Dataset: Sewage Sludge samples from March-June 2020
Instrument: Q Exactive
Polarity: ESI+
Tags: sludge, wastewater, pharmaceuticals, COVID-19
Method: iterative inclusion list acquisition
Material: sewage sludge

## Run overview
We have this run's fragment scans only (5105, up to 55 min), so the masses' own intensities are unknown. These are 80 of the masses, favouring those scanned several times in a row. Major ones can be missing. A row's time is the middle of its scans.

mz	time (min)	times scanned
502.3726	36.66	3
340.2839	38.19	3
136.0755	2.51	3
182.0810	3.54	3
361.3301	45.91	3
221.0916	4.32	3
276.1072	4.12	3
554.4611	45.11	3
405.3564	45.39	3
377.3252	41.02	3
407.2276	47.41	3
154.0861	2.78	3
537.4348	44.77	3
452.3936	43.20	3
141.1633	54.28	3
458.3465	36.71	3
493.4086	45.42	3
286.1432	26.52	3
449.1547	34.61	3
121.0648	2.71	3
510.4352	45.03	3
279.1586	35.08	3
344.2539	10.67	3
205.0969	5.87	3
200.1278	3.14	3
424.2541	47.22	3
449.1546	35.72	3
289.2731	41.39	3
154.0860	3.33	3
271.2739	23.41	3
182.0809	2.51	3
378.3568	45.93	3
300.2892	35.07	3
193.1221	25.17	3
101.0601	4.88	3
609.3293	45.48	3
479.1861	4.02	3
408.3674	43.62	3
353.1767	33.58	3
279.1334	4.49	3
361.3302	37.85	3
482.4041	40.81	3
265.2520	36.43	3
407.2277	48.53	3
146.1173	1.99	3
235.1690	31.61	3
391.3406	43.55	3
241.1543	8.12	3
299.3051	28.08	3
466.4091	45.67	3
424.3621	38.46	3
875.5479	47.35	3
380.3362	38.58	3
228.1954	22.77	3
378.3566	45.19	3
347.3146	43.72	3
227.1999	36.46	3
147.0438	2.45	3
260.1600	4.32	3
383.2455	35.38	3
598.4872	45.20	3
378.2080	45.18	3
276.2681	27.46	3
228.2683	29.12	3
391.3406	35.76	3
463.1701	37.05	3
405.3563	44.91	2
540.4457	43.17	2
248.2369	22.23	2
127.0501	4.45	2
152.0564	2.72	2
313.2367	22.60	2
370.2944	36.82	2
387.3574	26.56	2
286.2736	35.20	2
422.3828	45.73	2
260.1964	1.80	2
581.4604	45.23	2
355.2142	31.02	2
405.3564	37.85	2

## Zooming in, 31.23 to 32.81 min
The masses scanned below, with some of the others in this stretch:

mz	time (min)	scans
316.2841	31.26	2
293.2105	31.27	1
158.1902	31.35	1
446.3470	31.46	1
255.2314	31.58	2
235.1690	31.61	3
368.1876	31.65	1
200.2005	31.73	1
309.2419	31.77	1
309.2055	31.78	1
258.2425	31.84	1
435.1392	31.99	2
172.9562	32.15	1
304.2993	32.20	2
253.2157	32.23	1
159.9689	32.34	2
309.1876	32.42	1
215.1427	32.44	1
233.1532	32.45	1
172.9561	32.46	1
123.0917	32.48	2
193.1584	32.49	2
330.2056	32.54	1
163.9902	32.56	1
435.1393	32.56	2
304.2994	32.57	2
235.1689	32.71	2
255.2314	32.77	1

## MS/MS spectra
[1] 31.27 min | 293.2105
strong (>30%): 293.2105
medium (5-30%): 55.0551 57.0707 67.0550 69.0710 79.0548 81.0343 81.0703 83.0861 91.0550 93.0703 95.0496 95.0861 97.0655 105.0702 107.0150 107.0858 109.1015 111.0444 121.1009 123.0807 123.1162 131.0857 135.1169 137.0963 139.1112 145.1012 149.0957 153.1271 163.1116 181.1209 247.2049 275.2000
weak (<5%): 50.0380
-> Ion formula C18H29O3+; adduct and structure open. (p = 1.00).
Annotated peaks:
  293.2105: precursor
  163.1116: C11H15O+
  153.1271: C10H17O+
  149.0957: C10H13O+
  145.1012: C11H13+
  139.1112: C9H15O+
  137.0963: C9H13O+
  135.1169: C10H15+
  131.0857: C10H11+
  123.1162: C9H15+
  123.0807: C8H11O+
  121.1009: C9H13+
  111.0444: C6H7O2+
  109.1015: C8H13+
  107.0858: C8H11+
  105.0702: C8H9+
  97.0655: C6H9O+
  95.0861: C7H11+
  95.0496: C6H7O+
  93.0703: C7H9+
  91.0550: C7H7+
  83.0861: C6H11+
  81.0703: C6H9+
  81.0343: C5H5O+
  79.0548: C6H7+
  69.0710: C5H9+
  67.0550: C5H7+
  57.0707: C4H9+
  55.0551: C4H7+

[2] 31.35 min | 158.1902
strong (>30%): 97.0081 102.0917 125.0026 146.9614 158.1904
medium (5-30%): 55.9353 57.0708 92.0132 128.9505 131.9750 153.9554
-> Best ion formula, uncertain: C10H24N+. The call may need more than this one scan.

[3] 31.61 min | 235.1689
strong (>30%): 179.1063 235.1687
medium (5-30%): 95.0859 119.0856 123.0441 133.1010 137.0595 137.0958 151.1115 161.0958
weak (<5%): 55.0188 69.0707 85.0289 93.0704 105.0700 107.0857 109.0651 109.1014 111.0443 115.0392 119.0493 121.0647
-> Ion formula C15H23O2+; adduct and structure open. (p = 0.99).
Annotated peaks:
  235.1687: precursor
  179.1063: C11H15O2+ loss of C4H8
  161.0958: C11H13O+ loss of C4H10O
  151.1115: C10H15O+ loss of C5H8O
  137.0958: C9H13O+ loss of C6H10O
  137.0595: C8H9O2+ loss of C7H14
  133.1010: C10H13+
  123.0441: C7H7O2+
  119.0856: C9H11+
  119.0493: C8H7O+
  95.0859: C7H11+
  93.0704: C7H9+
  85.0289: C4H5O2+

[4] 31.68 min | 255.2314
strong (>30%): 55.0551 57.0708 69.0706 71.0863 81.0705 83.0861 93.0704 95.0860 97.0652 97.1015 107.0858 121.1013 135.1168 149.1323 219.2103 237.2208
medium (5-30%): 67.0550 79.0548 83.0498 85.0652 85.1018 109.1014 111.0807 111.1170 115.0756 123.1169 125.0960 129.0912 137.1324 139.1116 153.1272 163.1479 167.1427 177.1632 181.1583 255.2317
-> Ion formula C16H31O2+; adduct and structure open. (p = 1.00). Likely class: Fatty Acyls.
Annotated peaks:
  255.2317: precursor
  219.2103: C16H27+ loss of 2 H2O
  181.1583: C12H21O+ loss of C4H10O
  167.1427: C11H19O+ loss of C5H12O
  153.1272: C10H17O+
  139.1116: C9H15O+
  137.1324: C10H17+
  135.1168: C10H15+
  129.0912: C7H13O2+
  125.0960: C8H13O+
  123.1169: C9H15+
  121.1013: C9H13+
  115.0756: C6H11O2+
  111.1170: C8H15+
  111.0807: C7H11O+
  109.1014: C8H13+
  107.0858: C8H11+
  97.1015: C7H13+
  97.0652: C6H9O+
  95.0860: C7H11+
  93.0704: C7H9+
  85.1018: C6H13+
  85.0652: C5H9O+
  83.0861: C6H11+
  83.0498: C5H7O+
  81.0705: C6H9+
  79.0548: C6H7+
  71.0863: C5H11+
  69.0706: C5H9+
  67.0550: C5H7+
  57.0708: C4H9+
  55.0551: C4H7+

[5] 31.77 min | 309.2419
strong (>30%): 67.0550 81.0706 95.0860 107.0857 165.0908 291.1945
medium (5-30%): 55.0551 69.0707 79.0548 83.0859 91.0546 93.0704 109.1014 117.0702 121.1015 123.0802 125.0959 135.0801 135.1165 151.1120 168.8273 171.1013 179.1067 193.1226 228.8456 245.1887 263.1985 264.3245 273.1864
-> Ion formula C19H33O3+; adduct and structure open. (p = 1.00).
Annotated peaks:
  193.1226: C12H17O2+
  179.1067: C11H15O2+
  171.1013: C9H15O3+
  165.0908: C10H13O2+
  151.1120: C10H15O+
  135.1165: C10H15+
  135.0801: C9H11O+
  125.0959: C8H13O+
  123.0802: C8H11O+
  121.1015: C9H13+
  117.0702: C9H9+
  109.1014: C8H13+
  107.0857: C8H11+
  95.0860: C7H11+
  93.0704: C7H9+
  91.0546: C7H7+
  83.0859: C6H11+
  81.0706: C6H9+
  79.0548: C6H7+
  69.0707: C5H9+
  67.0550: C5H7+
  55.0551: C4H7+

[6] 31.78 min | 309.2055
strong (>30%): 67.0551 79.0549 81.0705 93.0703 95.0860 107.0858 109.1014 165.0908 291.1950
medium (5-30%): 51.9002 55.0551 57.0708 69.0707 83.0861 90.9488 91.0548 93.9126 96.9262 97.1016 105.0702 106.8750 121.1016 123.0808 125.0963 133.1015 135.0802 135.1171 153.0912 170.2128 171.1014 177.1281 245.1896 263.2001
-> Ion formula C18H29O4+; adduct and structure open. (p = 0.99).
Annotated peaks:
  245.1896: C17H25O+ loss of CH2O2 + H2O
  177.1281: C12H17O+
  171.1014: C9H15O3+
  165.0908: C10H13O2+
  153.0912: C9H13O2+
  135.1171: C10H15+
  135.0802: C9H11O+
  133.1015: C10H13+
  125.0963: C8H13O+
  123.0808: C8H11O+
  121.1016: C9H13+
  109.1014: C8H13+
  107.0858: C8H11+
  105.0702: C8H9+
  97.1016: C7H13+
  95.0860: C7H11+
  93.0703: C7H9+
  91.0548: C7H7+
  83.0861: C6H11+
  81.0705: C6H9+
  79.0549: C6H7+
  69.0707: C5H9+
  67.0551: C5H7+
  57.0708: C4H9+
  55.0551: C4H7+

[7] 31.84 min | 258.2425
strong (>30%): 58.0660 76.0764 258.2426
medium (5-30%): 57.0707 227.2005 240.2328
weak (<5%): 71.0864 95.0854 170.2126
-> Ion C15H32NO2+, likely [M+H]+ of C15H31NO2; structure open. (p = 0.98). Likely class: Fatty Acyls.
Annotated peaks:
  258.2426: precursor
  240.2328: C15H30NO+ loss of H2O
  227.2005: C14H27O2+ loss of CH5N
  76.0764: C3H10NO+
  58.0660: C3H8N+
  57.0707: C4H9+

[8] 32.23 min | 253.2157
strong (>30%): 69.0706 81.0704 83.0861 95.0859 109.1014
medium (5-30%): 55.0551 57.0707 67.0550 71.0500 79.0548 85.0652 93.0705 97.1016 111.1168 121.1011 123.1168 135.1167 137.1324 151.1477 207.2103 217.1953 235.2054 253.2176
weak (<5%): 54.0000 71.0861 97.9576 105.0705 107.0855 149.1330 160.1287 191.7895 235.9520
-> Ion formula C16H29O2+; adduct and structure open. (p = 1.00). Likely class: Fatty Acyls.
Annotated peaks:
  253.2176: precursor
  235.2054: C16H27O+ loss of H2O
  217.1953: C16H25+ loss of 2 H2O
  207.2103: C15H27+ loss of CH2O2
  151.1477: C11H19+
  149.1330: C11H17+
  137.1324: C10H17+
  135.1167: C10H15+
  123.1168: C9H15+
  121.1011: C9H13+
  111.1168: C8H15+
  109.1014: C8H13+
  107.0855: C8H11+
  105.0705: C8H9+
  97.1016: C7H13+
  95.0859: C7H11+
  93.0705: C7H9+
  85.0652: C5H9O+
  83.0861: C6H11+
  81.0704: C6H9+
  79.0548: C6H7+
  71.0500: C4H7O+
  69.0706: C5H9+
  67.0550: C5H7+
  57.0707: C4H9+
  55.0551: C4H7+

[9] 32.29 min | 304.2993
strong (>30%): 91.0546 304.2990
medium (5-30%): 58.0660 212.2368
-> [M]+ of C21H38N: Benzododecinium, CCCCCCCCCCCC[N+](C)(C)Cc1ccccc1, or an isomer much like it. (p = 0.97). Likely class: Benzene and substituted derivatives.
Annotated peaks:
  304.2990: precursor
  91.0546: C7H7+
  58.0660: C3H8N+

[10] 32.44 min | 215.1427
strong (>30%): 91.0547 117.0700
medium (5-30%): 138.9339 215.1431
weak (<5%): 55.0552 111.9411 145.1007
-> Ion formula C15H19O+; adduct and structure open. (p = 1.00).
Annotated peaks:
  215.1431: precursor
  145.1007: C11H13+ loss of C4H6O
  117.0700: C9H9+ loss of C6H10O
  91.0547: C7H7+
  55.0552: C4H7+

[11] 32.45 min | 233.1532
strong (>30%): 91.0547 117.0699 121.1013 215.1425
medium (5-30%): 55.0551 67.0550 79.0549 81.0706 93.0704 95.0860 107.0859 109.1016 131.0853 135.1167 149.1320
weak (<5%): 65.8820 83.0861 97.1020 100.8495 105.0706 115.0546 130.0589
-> Ion formula C15H21O2+; adduct and structure open. (p = 1.00).
Annotated peaks:
  149.1320: C11H17+ loss of C4H4O2
  135.1167: C10H15+ loss of C5H6O2
  131.0853: C10H11+
  121.1013: C9H13+
  117.0699: C9H9+
  115.0546: C9H7+
  109.1016: C8H13+
  107.0859: C8H11+
  105.0706: C8H9+
  97.1020: C7H13+
  95.0860: C7H11+
  93.0704: C7H9+
  91.0547: C7H7+
  83.0861: C6H11+
  81.0706: C6H9+
  79.0549: C6H7+
  67.0550: C5H7+
  55.0551: C4H7+

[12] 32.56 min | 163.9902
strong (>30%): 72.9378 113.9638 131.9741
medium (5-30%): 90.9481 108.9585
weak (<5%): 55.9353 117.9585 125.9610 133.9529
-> Likely inorganic or metal-containing ion. (p = 0.80)

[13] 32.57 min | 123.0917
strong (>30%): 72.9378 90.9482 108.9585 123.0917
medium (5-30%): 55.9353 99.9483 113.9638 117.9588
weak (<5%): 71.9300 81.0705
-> Likely inorganic or metal-containing ion. A better scan would help confirm this. (p = 0.78)

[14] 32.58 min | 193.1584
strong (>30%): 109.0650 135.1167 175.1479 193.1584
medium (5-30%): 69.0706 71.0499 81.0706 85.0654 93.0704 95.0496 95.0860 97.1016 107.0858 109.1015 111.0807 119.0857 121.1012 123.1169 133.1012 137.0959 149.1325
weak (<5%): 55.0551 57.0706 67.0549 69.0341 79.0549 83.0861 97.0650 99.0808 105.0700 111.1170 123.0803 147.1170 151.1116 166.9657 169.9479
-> Ion formula C13H21O+; adduct and structure open. (p = 1.00).
Annotated peaks:
  193.1584: precursor
  175.1479: C13H19+ loss of H2O
  151.1116: C10H15O+ loss of C3H6
  149.1325: C11H17+ loss of C2H4O
  137.0959: C9H13O+ loss of C4H8
  135.1167: C10H15+ loss of C3H6O
  133.1012: C10H13+ loss of C3H8O
  123.1169: C9H15+ loss of C4H6O
  123.0803: C8H11O+ loss of C5H10
  121.1012: C9H13+ loss of C4H8O
  119.0857: C9H11+ loss of C4H10O
  111.0807: C7H11O+ loss of C6H10
  109.1015: C8H13+ loss of C5H8O
  109.0650: C7H9O+ loss of C6H12
  107.0858: C8H11+ loss of C5H10O
  105.0700: C8H9+ loss of C5H12O
  99.0808: C6H11O+ loss of C7H10
  97.1016: C7H13+ loss of C6H8O
  95.0860: C7H11+ loss of C6H10O
  95.0496: C6H7O+ loss of C7H14
  93.0704: C7H9+
  85.0654: C5H9O+
  81.0706: C6H9+
  71.0499: C4H7O+
  69.0706: C5H9+
  69.0341: C4H5O+
  55.0551: C4H7+
Ranked candidates for C13H20O [M+H]+:
  0.39 Ionone, CC(=O)C=CC1C(C)=CCCC1(C)C
  0.10 pseudoionone, CC(=O)C=CC=C(C)CCC=C(C)C
  0.04 7-methyl-4-propan-2-yl-1,3,3a,4,5,7a-hexahydroinden-2-one, CC1=CCC(C(C)C)C2CC(=O)CC12
  0.47 something else

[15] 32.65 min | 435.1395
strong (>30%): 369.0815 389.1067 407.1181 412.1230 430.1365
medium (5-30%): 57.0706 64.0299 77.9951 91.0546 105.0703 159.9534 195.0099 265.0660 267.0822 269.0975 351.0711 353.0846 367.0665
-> Low-mass fragments fit 105.0703 C8H9+, 91.0546 C7H7+. Formula: undetermined. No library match.

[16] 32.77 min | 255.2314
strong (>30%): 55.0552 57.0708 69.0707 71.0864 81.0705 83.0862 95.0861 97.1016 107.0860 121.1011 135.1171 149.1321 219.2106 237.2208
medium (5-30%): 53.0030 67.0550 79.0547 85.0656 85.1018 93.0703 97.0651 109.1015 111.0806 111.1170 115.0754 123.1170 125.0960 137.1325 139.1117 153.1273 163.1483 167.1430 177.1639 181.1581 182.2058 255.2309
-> Ion formula C16H31O2+; adduct and structure open. (p = 1.00). Likely class: Fatty Acyls.
Annotated peaks:
  255.2309: precursor
  219.2106: C16H27+ loss of 2 H2O
  177.1639: C13H21+
  167.1430: C11H19O+ loss of C5H12O
  153.1273: C10H17O+
  139.1117: C9H15O+
  137.1325: C10H17+
  135.1171: C10H15+
  125.0960: C8H13O+
  123.1170: C9H15+
  121.1011: C9H13+
  115.0754: C6H11O2+
  111.1170: C8H15+
  111.0806: C7H11O+
  109.1015: C8H13+
  107.0860: C8H11+
  97.1016: C7H13+
  97.0651: C6H9O+
  95.0861: C7H11+
  93.0703: C7H9+
  85.1018: C6H13+
  85.0656: C5H9O+
  83.0862: C6H11+
  81.0705: C6H9+
  79.0547: C6H7+
  71.0864: C5H11+
  69.0707: C5H9+
  67.0550: C5H7+
  57.0708: C4H9+
  55.0552: C4H7+
  53.0030: C3HO+

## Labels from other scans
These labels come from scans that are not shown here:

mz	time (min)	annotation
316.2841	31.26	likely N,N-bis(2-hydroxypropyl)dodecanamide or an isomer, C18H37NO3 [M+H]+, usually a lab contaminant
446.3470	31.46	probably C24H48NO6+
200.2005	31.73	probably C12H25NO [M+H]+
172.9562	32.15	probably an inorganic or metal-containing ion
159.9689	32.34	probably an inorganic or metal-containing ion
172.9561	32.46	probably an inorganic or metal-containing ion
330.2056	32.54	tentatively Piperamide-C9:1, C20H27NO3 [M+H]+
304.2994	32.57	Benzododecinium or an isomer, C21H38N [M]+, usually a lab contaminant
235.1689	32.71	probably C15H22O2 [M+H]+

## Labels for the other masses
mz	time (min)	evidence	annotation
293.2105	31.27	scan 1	C18H29O3+
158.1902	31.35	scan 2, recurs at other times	tentatively C10H24N+ (perhaps background, or a peak's tail)
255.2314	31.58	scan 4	C16H31O2+
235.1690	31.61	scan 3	C15H23O2+
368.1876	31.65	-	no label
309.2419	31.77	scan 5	C19H33O3+
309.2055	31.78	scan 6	C18H29O4+
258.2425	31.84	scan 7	probably C15H31NO2 [M+H]+
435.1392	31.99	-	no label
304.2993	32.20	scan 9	Benzododecinium or an isomer, C21H38N [M]+, usually a lab contaminant
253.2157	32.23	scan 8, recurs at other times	C16H29O2+ (perhaps background, or a peak's tail)
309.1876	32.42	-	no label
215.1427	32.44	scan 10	C15H19O+
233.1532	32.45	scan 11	C15H21O2+
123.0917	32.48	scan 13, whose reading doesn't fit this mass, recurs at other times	no label (perhaps background, or a peak's tail)
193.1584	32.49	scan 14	C13H21O+
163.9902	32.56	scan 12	probably an inorganic or metal-containing ion
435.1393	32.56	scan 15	no label
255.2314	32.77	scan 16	C16H31O2+